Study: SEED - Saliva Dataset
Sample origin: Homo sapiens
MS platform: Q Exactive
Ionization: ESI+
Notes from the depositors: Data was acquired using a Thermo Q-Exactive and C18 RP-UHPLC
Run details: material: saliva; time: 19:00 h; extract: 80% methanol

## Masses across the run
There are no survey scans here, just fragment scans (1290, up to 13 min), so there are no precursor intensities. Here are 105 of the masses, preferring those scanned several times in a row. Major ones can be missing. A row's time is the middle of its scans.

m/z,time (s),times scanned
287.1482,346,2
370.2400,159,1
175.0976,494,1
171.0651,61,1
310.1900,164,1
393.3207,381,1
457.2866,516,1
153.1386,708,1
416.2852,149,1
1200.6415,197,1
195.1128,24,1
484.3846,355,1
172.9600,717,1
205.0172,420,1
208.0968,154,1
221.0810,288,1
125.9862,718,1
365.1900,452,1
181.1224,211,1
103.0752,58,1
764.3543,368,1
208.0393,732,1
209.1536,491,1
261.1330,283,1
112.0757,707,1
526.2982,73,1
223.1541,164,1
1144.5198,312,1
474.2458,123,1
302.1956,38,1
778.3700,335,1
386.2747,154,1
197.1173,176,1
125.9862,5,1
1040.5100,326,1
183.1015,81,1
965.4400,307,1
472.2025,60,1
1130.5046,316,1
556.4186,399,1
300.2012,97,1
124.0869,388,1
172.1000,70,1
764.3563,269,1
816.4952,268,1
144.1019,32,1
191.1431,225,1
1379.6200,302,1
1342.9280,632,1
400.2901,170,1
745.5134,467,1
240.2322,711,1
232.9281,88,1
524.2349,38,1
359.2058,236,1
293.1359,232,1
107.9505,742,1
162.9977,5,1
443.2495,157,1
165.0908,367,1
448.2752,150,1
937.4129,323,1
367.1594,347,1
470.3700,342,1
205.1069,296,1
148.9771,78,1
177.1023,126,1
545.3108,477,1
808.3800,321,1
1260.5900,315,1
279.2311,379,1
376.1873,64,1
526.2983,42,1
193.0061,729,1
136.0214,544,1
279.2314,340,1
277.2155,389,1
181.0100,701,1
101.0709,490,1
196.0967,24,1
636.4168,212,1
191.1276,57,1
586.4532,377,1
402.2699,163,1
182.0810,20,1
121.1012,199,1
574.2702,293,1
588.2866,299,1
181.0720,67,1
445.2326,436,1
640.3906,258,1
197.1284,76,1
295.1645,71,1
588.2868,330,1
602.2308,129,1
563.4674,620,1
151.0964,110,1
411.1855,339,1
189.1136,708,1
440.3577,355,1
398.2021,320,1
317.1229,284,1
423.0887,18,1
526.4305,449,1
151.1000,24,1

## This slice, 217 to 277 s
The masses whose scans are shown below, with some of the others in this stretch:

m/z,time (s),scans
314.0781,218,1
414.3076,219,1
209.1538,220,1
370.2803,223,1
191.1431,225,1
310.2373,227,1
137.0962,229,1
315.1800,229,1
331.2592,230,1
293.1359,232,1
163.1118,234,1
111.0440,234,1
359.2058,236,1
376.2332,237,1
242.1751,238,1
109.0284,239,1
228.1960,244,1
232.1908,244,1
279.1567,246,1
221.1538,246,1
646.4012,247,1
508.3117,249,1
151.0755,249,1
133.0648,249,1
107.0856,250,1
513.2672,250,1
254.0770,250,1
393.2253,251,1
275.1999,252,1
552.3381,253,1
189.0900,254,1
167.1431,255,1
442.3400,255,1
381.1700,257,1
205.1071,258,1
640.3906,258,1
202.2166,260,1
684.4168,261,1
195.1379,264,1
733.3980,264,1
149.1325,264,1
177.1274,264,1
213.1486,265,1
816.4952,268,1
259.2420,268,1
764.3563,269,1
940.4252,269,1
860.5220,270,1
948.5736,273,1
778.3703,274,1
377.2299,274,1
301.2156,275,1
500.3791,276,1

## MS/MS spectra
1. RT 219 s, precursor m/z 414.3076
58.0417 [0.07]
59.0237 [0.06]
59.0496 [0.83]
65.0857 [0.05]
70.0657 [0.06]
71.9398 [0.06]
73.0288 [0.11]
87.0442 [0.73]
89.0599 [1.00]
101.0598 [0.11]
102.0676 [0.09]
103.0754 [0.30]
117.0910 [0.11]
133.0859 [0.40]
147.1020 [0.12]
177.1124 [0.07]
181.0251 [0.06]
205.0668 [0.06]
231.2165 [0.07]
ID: Likely formula C19H40O8 ([M+NH4]+, ion C19H44NO8+). Estimated probability 0.93. Class: Organooxygen compounds.
Assigned peaks:
  59.0496 C3H7O+
  73.0288 C3H5O2+
  87.0442 C4H7O2+
  89.0599 C4H9O2+
  101.0598 C5H9O2+
  103.0754 C5H11O2+
  117.0910 C6H13O2+
  133.0859 C6H13O3+
  147.1020 C7H15O3+
  177.1124 C8H17O4+
Possible structures for C19H40O8 [M+NH4]+ (probability):
  CC(CO)OCC(C)OCC(C)OCC(C)OCC(C)OCCOCCO (in silico): 0.08
  CC(O)COC(C)COC(C)COC(C)COC(C)COCCOCCO (in silico): 0.03
  something else: 0.89

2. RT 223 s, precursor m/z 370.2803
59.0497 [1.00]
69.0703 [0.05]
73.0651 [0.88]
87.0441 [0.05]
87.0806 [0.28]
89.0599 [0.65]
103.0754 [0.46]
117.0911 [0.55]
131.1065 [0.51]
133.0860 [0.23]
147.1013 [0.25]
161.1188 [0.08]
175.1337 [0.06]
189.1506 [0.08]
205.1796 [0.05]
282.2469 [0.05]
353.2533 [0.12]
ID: Likely formula C17H36O7 ([M+NH4]+, ion C17H40NO7+). Estimated probability 0.99.
Assigned peaks:
  59.0497 C3H7O+
  69.0703 C5H9+
  73.0651 C4H9O+
  87.0441 C4H7O2+
  87.0806 C5H11O+
  89.0599 C4H9O2+
  103.0754 C5H11O2+
  117.0911 C6H13O2+
  131.1065 C7H15O2+
  133.0860 C6H13O3+
  147.1013 C7H15O3+
  175.1337 C9H19O3+
  205.1796 C11H25O3+
  353.2533 C17H37O7+ loss of NH3
Possible structures for C17H36O7 [M+NH4]+ (probability):
  CCCOCCOCCOCCOCCOCCOCCOCC: 0.13
  something else: 0.87

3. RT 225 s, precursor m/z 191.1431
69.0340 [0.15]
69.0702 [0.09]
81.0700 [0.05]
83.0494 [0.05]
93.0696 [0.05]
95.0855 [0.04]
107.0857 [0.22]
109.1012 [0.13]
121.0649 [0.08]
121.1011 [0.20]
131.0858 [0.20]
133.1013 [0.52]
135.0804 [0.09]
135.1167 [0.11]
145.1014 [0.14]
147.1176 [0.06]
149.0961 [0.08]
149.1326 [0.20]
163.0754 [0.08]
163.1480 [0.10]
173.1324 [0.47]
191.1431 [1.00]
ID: The ion is C13H19O+. Estimated probability 1.00.
Assigned peaks:
  69.0340 C4H5O+
  69.0702 C5H9+
  81.0700 C6H9+
  83.0494 C5H7O+
  93.0696 C7H9+ loss of C6H10O
  95.0855 C7H11+ loss of C6H8O
  107.0857 C8H11+ loss of C5H8O
  109.1012 C8H13+ loss of C5H6O
  121.0649 C8H9O+ loss of C5H10
  121.1011 C9H13+ loss of C4H6O
  131.0858 C10H11+ loss of C3H8O
  133.1013 C10H13+ loss of C3H6O
  135.0804 C9H11O+ loss of C4H8
  135.1167 C10H15+ loss of C3H4O
  145.1014 C11H13+ loss of C2H6O
  147.1176 C11H15+ loss of C2H4O
  149.0961 C10H13O+ loss of C3H6
  149.1326 C11H17+ loss of C2H2O
  163.1480 C12H19+ loss of CO
  173.1324 C13H17+ loss of H2O
  191.1431 precursor

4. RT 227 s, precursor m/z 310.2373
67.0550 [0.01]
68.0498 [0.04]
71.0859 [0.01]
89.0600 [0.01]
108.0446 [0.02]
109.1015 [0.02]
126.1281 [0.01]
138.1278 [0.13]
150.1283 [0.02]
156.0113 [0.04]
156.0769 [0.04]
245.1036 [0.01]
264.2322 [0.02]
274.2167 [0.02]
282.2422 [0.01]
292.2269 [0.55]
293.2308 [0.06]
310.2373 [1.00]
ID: Tentative composition C18H32NO3+. This ion alone may not settle the call. Estimated probability 0.89.
Assigned peaks:
  68.0498 C4H6N+
  138.1278 C9H16N+
  292.2269 C18H30NO2+ loss of H2O
  310.2373 precursor

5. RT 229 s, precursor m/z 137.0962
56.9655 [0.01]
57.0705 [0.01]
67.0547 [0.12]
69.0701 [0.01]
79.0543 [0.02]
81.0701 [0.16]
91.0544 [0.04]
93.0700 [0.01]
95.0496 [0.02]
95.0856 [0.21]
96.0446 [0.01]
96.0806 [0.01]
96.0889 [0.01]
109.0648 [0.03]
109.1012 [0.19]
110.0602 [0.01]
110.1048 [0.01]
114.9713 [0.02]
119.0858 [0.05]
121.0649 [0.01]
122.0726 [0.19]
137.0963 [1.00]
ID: The ion is C9H13O+. Estimated probability 1.00.
Assigned peaks:
  57.0705 C4H9+ loss of C5H4O
  67.0547 C5H7+ loss of C4H6O
  69.0701 C5H9+ loss of C4H4O
  79.0543 C6H7+ loss of C3H6O
  81.0701 C6H9+ loss of C3H4O
  91.0544 C7H7+ loss of C2H6O
  93.0700 C7H9+ loss of C2H4O
  95.0496 C6H7O+ loss of C3H6
  95.0856 C7H11+ loss of C2H2O
  109.0648 C7H9O+ loss of C2H4
  109.1012 C8H13+ loss of CO
  119.0858 C9H11+ loss of H2O
  121.0649 C8H9O+ loss of CH4
  122.0726 C8H10O+•
  137.0963 precursor

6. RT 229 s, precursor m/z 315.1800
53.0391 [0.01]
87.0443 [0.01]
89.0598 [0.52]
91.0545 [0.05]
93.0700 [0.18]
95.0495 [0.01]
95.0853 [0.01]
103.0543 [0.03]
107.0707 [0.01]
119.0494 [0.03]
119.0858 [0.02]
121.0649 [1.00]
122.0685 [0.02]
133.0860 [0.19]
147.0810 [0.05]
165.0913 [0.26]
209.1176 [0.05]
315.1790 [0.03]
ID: The ion is C16H27O6+. Estimated probability 1.00. Class: Phenol ethers.
Assigned peaks:
  89.0598 C4H9O2+
  91.0545 C7H7+
  93.0700 C7H9+
  121.0649 C8H9O+
  133.0860 C6H13O3+
  147.0810 C10H11O+
  165.0913 C10H13O2+
  209.1176 C12H17O3+
  315.1790 precursor

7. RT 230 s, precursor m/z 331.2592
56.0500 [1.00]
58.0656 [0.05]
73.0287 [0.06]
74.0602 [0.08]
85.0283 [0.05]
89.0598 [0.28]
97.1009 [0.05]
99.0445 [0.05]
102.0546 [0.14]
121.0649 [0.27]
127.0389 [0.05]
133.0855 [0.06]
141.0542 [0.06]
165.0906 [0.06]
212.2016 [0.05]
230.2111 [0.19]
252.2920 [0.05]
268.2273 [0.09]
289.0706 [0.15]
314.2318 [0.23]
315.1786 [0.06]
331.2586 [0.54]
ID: Likely formula C17H34N2O4 ([M+H]+, ion C17H35N2O4+). Estimated probability 0.87. Class: Carboxylic acids and derivatives.
Assigned peaks:
  56.0500 C3H6N+
  58.0656 C3H8N+
  73.0287 C3H5O2+
  74.0602 C3H8NO+
  85.0283 C4H5O2+
  97.1009 C7H13+
  99.0445 C5H7O2+
  102.0546 C4H8NO2+
  121.0649 C8H9O+
  127.0389 C6H7O3+
  141.0542 C7H9O3+
  165.0906 C10H13O2+
  212.2016 C13H26NO+
  230.2111 C13H28NO2+
  268.2273 C16H30NO2+ loss of CH5NO2
  314.2318 C17H32NO4+ loss of NH3
  331.2586 precursor

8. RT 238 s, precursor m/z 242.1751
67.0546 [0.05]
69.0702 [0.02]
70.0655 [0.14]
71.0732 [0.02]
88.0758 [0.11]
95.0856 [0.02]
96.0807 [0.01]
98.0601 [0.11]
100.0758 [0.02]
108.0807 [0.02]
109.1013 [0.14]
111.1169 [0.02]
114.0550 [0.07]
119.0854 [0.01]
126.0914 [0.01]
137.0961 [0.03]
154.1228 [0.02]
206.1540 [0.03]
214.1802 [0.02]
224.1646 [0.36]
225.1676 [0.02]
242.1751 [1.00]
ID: The ion is C13H24NO3+. Estimated probability 1.00.
Assigned peaks:
  67.0546 C5H7+
  69.0702 C5H9+
  70.0655 C4H8N+
  88.0758 C4H10NO+
  95.0856 C7H11+
  98.0601 C5H8NO+
  100.0758 C5H10NO+
  108.0807 C7H10N+
  109.1013 C8H13+
  111.1169 C8H15+
  114.0550 C5H8NO2+
  126.0914 C7H12NO+
  137.0961 C9H13O+
  154.1228 C9H16NO+ loss of C4H8O2
  206.1540 C13H20NO+ loss of 2 H2O
  214.1802 C12H24NO2+ loss of CO
  224.1646 C13H22NO2+ loss of H2O
  242.1751 precursor

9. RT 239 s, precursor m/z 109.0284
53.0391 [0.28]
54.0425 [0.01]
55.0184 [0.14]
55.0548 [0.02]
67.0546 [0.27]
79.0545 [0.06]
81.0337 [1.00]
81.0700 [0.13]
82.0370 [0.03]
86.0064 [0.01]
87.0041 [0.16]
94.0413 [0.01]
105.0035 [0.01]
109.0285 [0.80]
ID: The ion is C6H5O2+. Estimated probability 1.00.
Assigned peaks:
  53.0391 C4H5+ loss of C2O2
  55.0184 C3H3O+ loss of C3H2O
  81.0337 C5H5O+ loss of CO
  109.0285 precursor
Possible structures (probability):
  1,4-benzoquinone, O=C1C=CC(=O)C=C1 as [M+H]+: 0.27
  5-Hydroxymethyl-2-furancarboxaldehyde, O=Cc1ccc(CO)o1 as [M+H-H2O]+: 0.10
  1,2-Benzoquinone, O=C1C=CC=CC1=O as [M+H]+: 0.06
  something else: 0.57

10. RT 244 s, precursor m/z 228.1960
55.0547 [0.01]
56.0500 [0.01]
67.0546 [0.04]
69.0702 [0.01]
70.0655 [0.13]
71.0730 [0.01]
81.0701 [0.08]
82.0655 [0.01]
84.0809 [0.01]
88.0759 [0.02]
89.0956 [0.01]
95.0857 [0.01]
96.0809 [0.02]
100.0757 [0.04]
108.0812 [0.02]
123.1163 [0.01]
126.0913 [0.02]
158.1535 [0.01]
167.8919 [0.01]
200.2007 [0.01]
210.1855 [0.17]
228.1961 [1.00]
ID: The ion is C13H26NO2+. Estimated probability 0.98.
Assigned peaks:
  55.0547 C4H7+
  56.0500 C3H6N+
  67.0546 C5H7+
  69.0702 C5H9+
  70.0655 C4H8N+
  81.0701 C6H9+
  82.0655 C5H8N+
  84.0809 C5H10N+
  88.0759 C4H10NO+
  95.0857 C7H11+
  96.0809 C6H10N+
  100.0757 C5H10NO+
  108.0812 C7H10N+
  123.1163 C9H15+
  126.0913 C7H12NO+
  158.1535 C9H20NO+ loss of C4H6O
  200.2007 C12H26NO+ loss of CO
  210.1855 C13H24NO+ loss of H2O
  228.1961 precursor

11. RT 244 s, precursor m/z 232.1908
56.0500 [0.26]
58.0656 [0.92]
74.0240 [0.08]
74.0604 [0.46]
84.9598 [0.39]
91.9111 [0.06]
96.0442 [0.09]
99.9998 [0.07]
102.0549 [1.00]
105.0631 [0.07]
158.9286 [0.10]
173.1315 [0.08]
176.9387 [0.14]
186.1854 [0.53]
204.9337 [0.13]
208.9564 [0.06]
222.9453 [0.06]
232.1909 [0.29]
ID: Likely formula C12H25NO3 ([M+H]+, ion C12H26NO3+). Estimated probability 0.98. Class: Carboxylic acids and derivatives.
Assigned peaks:
  56.0500 C3H6N+
  58.0656 C3H8N+
  74.0240 C2H4NO2+
  74.0604 C3H8NO+
  96.0442 C5H6NO+
  102.0549 C4H8NO2+
  186.1854 C11H24NO+ loss of CH2O2
  232.1909 precursor
Possible structures for C12H25NO3 [M+H]+ (probability):
  2-amino-4-octoxybutanoic acid, CCCCCCCCOCCC(N)C(=O)O: 0.41
  something else: 0.59

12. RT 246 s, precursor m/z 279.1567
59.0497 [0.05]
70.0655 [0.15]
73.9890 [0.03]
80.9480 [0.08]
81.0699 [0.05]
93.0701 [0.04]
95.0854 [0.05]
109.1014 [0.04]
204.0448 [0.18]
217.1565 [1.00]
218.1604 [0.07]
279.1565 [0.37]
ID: Fragments with one fitting formula: 95.0854 C7H11+, 70.0655 C4H8N+. No confident formula. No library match.

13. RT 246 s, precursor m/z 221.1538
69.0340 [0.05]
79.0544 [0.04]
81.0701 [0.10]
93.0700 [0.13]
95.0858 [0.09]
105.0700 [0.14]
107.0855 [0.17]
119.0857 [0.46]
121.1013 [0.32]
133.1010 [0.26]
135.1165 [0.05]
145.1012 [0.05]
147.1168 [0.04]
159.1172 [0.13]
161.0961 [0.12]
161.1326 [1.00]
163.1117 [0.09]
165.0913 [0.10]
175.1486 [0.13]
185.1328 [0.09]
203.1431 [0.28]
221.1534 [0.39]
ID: Likely formula C14H20O2 ([M+H]+, ion C14H21O2+). Estimated probability 0.84.
Assigned peaks:
  69.0340 C4H5O+
  79.0544 C6H7+
  81.0701 C6H9+
  93.0700 C7H9+
  95.0858 C7H11+
  105.0700 C8H9+
  107.0855 C8H11+
  119.0857 C9H11+
  121.1013 C9H13+
  133.1010 C10H13+ loss of C4H8O2
  135.1165 C10H15+ loss of C4H6O2
  145.1012 C11H13+ loss of C3H8O2
  147.1168 C11H15+ loss of C3H6O2
  159.1172 C12H15+ loss of C2H6O2
  161.0961 C11H13O+ loss of C3H8O
  161.1326 C12H17+ loss of C2H4O2
  163.1117 C11H15O+ loss of C3H6O
  165.0913 C10H13O2+ loss of C4H8
  175.1486 C13H19+ loss of CH2O2
  185.1328 C14H17+ loss of 2 H2O
  203.1431 C14H19O+ loss of H2O
  221.1534 precursor

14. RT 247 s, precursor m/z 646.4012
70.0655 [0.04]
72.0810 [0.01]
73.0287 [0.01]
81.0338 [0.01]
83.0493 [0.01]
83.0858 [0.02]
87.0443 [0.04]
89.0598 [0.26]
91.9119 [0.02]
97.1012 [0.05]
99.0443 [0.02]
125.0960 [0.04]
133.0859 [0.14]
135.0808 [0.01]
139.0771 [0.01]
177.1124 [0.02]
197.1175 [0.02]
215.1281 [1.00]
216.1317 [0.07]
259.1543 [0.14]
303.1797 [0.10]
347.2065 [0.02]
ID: Likely formula C29H56O14 ([M+NH4]+, ion C29H60NO14+). Estimated probability 0.98.
Assigned peaks:
  87.0443 C4H7O2+
  89.0598 C4H9O2+
  97.1012 C7H13+
  125.0960 C8H13O+
  133.0859 C6H13O3+
  215.1281 C11H19O4+
  259.1543 C13H23O5+
  303.1797 C15H27O6+
Possible structures for C29H56O14 [M+NH4]+ (probability):
  O=C(O)CCCCCCCC(=O)OCCOCCOCCOCCOCCOCCOCCOCCOCCOCCO (in silico): 0.16
  something else: 0.84

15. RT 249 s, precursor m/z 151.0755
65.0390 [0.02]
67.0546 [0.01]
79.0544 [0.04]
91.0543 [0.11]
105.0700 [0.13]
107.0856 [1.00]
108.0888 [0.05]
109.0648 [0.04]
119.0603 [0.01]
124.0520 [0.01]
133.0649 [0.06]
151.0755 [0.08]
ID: Likely formula C9H10O2 ([M+H]+, ion C9H11O2+). Estimated probability 0.99. Class: Benzene and substituted derivatives.
Assigned peaks:
  91.0543 C7H7+ loss of C2H4O2
  105.0700 C8H9+ loss of CH2O2
  107.0856 C8H11+ loss of CO2
  109.0648 C7H9O+ loss of C2H2O
  133.0649 C9H9O+ loss of H2O
  151.0755 precursor
Possible structures for C9H10O2 [M+H]+ (probability):
  3,4-Dimethylbenzoic acid, Cc1ccc(C(=O)O)cc1C: 0.23
  Hydrocinnamic acid, O=C(O)CCc1ccccc1: 0.09
  3,5-dimethylbenzoic acid, Cc1cc(C)cc(C(=O)O)c1: 0.08
  2,3-dimethylbenzoic acid, Cc1cccc(C(=O)O)c1C: 0.07
  2,4-dimethylbenzoic acid, Cc1ccc(C(=O)O)c(C)c1: 0.05
  something else: 0.48

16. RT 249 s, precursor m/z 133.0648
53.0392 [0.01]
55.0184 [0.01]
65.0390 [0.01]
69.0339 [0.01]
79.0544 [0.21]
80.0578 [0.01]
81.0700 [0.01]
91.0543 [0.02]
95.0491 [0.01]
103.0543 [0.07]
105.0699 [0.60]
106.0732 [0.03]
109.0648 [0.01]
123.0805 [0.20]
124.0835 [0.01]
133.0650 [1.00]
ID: Appears at about the same time as scan 15, and the two masses fit one molecule, C9H10O2, as [M+H]+ there and [M+H-H2O]+ here. The ion is then C9H9O+.
Assigned peaks:
  79.0544 C6H7+ loss of C3H2O
  103.0543 C8H7+ loss of CH2O
  105.0699 C8H9+ loss of CO
  133.0650 precursor

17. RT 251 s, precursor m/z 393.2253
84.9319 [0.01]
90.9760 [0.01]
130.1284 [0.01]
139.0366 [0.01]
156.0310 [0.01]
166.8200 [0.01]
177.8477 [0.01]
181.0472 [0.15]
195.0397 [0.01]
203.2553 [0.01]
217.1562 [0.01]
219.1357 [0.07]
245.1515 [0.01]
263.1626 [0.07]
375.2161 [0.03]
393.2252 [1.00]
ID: Tentative composition C20H34NaO6+. Estimated probability 0.79.
Assigned peaks:
  139.0366 C5H8NaO3+
  181.0472 C7H10NaO4+
  217.1562 C13H22NaO+
  219.1357 C12H20NaO2+
  245.1515 C14H22NaO2+
  263.1626 C14H24NaO3+
  375.2161 C20H32NaO5+ loss of H2O
  393.2252 precursor

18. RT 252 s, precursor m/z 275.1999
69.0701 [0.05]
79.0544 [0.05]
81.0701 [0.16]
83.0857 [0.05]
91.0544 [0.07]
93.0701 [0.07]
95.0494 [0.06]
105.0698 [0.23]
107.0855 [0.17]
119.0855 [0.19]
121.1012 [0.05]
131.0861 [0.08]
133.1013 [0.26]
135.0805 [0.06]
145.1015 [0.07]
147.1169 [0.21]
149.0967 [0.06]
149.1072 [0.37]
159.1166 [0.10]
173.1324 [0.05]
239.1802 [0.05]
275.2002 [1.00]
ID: The ion is C18H27O2+. Estimated probability 1.00. Class: Fatty Acyls.
Assigned peaks:
  69.0701 C5H9+
  79.0544 C6H7+
  81.0701 C6H9+
  83.0857 C6H11+
  91.0544 C7H7+
  93.0701 C7H9+
  95.0494 C6H7O+
  105.0698 C8H9+
  107.0855 C8H11+
  119.0855 C9H11+
  121.1012 C9H13+
  131.0861 C10H11+
  133.1013 C10H13+
  135.0805 C9H11O+
  145.1015 C11H13+
  147.1169 C11H15+
  149.0967 C10H13O+
  159.1166 C12H15+
  173.1324 C13H17+
  239.1802 C18H23+ loss of 2 H2O
  275.2002 precursor

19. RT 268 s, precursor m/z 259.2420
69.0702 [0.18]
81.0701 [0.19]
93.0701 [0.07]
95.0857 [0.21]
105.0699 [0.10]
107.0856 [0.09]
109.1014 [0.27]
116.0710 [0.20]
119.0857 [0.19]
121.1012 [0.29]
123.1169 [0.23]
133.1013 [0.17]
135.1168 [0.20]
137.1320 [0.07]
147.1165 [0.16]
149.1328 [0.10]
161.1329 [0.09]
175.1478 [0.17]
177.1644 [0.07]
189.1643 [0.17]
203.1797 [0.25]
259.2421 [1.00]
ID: The ion is C19H31+. Estimated probability 1.00.
Assigned peaks:
  69.0702 C5H9+
  81.0701 C6H9+
  93.0701 C7H9+
  95.0857 C7H11+
  105.0699 C8H9+
  107.0856 C8H11+
  109.1014 C8H13+
  119.0857 C9H11+
  121.1012 C9H13+
  123.1169 C9H15+
  133.1013 C10H13+
  135.1168 C10H15+
  137.1320 C10H17+
  147.1165 C11H15+
  149.1328 C11H17+
  161.1329 C12H17+ loss of C7H14
  175.1478 C13H19+ loss of C6H12
  177.1644 C13H21+ loss of C6H10
  189.1643 C14H21+ loss of C5H10
  203.1797 C15H23+ loss of C4H8
  259.2421 precursor

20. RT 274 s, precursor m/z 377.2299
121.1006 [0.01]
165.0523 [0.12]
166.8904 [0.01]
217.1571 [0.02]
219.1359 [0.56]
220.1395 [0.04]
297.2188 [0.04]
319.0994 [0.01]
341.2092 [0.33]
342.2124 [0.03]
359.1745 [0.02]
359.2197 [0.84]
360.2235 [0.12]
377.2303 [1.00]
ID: Likely formula C20H34O5 ([M+Na]+, ion C20H34NaO5+). Estimated probability 0.98. Class: Prenol lipids.
Assigned peaks:
  165.0523 C7H10NaO3+
  219.1359 C12H20NaO2+
  297.2188 C19H30NaO+ loss of CH4O4
  359.2197 C20H32NaO4+ loss of H2O
  377.2303 precursor
Possible structures for C20H34O5 [M+Na]+ (probability):
  CC(=O)CCC(C=CC(C)(O)CC(O)C=C(C)CCC(=O)O)C(C)C: 0.19
  something else: 0.81

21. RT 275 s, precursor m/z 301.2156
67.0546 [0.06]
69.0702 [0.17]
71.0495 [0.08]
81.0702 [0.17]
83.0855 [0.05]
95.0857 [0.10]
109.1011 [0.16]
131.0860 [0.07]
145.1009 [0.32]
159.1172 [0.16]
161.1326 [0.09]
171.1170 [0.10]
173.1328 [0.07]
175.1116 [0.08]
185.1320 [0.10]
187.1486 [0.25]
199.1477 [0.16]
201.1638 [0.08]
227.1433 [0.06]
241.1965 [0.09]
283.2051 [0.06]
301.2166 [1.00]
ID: The ion is C20H29O2+. Estimated probability 1.00.
Assigned peaks:
  67.0546 C5H7+
  69.0702 C5H9+
  71.0495 C4H7O+
  81.0702 C6H9+
  83.0855 C6H11+
  95.0857 C7H11+
  109.1011 C8H13+
  131.0860 C10H11+
  145.1009 C11H13+
  159.1172 C12H15+
  161.1326 C12H17+
  171.1170 C13H15+
  173.1328 C13H17+
  175.1116 C12H15O+
  185.1320 C14H17+
  187.1486 C14H19+
  199.1477 C15H19+
  201.1638 C15H21+
  227.1433 C16H19O+ loss of C4H10O
  283.2051 C20H27O+ loss of H2O
  301.2166 precursor

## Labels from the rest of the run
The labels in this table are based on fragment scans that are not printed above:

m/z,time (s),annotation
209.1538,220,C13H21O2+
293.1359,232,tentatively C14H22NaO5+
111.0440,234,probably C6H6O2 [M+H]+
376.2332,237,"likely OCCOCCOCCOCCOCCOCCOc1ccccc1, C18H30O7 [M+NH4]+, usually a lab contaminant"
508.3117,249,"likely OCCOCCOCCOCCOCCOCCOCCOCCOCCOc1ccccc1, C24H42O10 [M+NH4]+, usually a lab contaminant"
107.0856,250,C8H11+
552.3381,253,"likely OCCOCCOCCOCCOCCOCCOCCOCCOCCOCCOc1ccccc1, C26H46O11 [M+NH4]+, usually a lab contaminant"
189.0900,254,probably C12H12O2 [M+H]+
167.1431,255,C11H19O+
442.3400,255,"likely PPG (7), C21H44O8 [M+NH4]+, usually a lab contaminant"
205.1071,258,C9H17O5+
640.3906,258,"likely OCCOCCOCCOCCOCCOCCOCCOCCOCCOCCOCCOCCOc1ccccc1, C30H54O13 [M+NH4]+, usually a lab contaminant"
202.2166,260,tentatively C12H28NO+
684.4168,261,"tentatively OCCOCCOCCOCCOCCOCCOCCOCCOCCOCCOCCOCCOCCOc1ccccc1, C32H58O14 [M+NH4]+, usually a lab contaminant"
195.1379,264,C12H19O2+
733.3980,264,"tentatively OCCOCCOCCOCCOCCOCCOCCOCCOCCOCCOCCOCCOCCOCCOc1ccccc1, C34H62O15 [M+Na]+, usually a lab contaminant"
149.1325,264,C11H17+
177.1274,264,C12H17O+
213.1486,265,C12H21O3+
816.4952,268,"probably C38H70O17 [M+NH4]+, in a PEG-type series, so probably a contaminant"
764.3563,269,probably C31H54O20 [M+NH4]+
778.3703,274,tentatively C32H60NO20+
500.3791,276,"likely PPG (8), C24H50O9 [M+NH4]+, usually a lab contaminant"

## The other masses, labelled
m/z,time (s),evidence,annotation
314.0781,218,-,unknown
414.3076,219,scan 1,probably C19H40O8 [M+NH4]+
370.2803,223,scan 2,probably C17H36O7 [M+NH4]+
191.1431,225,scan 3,C13H19O+
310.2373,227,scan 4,tentatively C18H32NO3+
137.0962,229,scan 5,C9H13O+
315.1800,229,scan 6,C16H27O6+
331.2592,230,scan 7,probably C17H34N2O4 [M+H]+
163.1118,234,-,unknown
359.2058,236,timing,"probably [M+H]+ of the molecule that gives 376.2332 (likely OCCOCCOCCOCCOCCOCCOc1ccccc1), usually a lab contaminant"
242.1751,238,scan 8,C13H24NO3+
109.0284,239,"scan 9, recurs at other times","C6H5O2+ (perhaps background, or a peak's tail)"
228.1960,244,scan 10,C13H26NO2+
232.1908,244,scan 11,probably C12H25NO3 [M+H]+
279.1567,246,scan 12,unknown
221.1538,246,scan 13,probably C14H20O2 [M+H]+
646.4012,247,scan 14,probably C29H56O14 [M+NH4]+
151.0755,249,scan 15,probably C9H10O2 [M+H]+
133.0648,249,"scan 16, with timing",probably [M+H-H2O]+ of the molecule that gives 151.0755 (C9H10O2)
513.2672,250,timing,"probably [M+Na]+ of the molecule that gives 508.3117 (likely OCCOCCOCCOCCOCCOCCOCCOCCOCCOc1ccccc1), usually a lab contaminant"
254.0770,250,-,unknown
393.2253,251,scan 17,tentatively C20H34NaO6+
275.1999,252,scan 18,C18H27O2+
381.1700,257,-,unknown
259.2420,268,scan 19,C19H31+
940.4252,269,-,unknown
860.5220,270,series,"probably an ethoxylated polymer, one of a series 44.026 Da apart in neutral mass"
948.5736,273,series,"probably an ethoxylated polymer, one of a series 44.026 Da apart in neutral mass"
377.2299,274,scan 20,probably C20H34O5 [M+Na]+
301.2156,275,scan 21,C20H29O2+

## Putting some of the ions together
- At 237 s, 2 masses probably come from one molecule, likely OCCOCCOCCOCCOCCOCCOc1ccccc1 (C18H30O7), usually a lab contaminant: 376.2332 [M+NH4]+ and 359.2058 [M+H]+.
- At 249 s, 2 masses probably come from one molecule, likely OCCOCCOCCOCCOCCOCCOCCOCCOCCOc1ccccc1 (C24H42O10), usually a lab contaminant: 508.3117 [M+NH4]+ and 513.2672 [M+Na]+.
- At 249 s, 2 masses probably come from one molecule, C9H10O2: 151.0755 [M+H]+ and 133.0648 [M+H-H2O]+.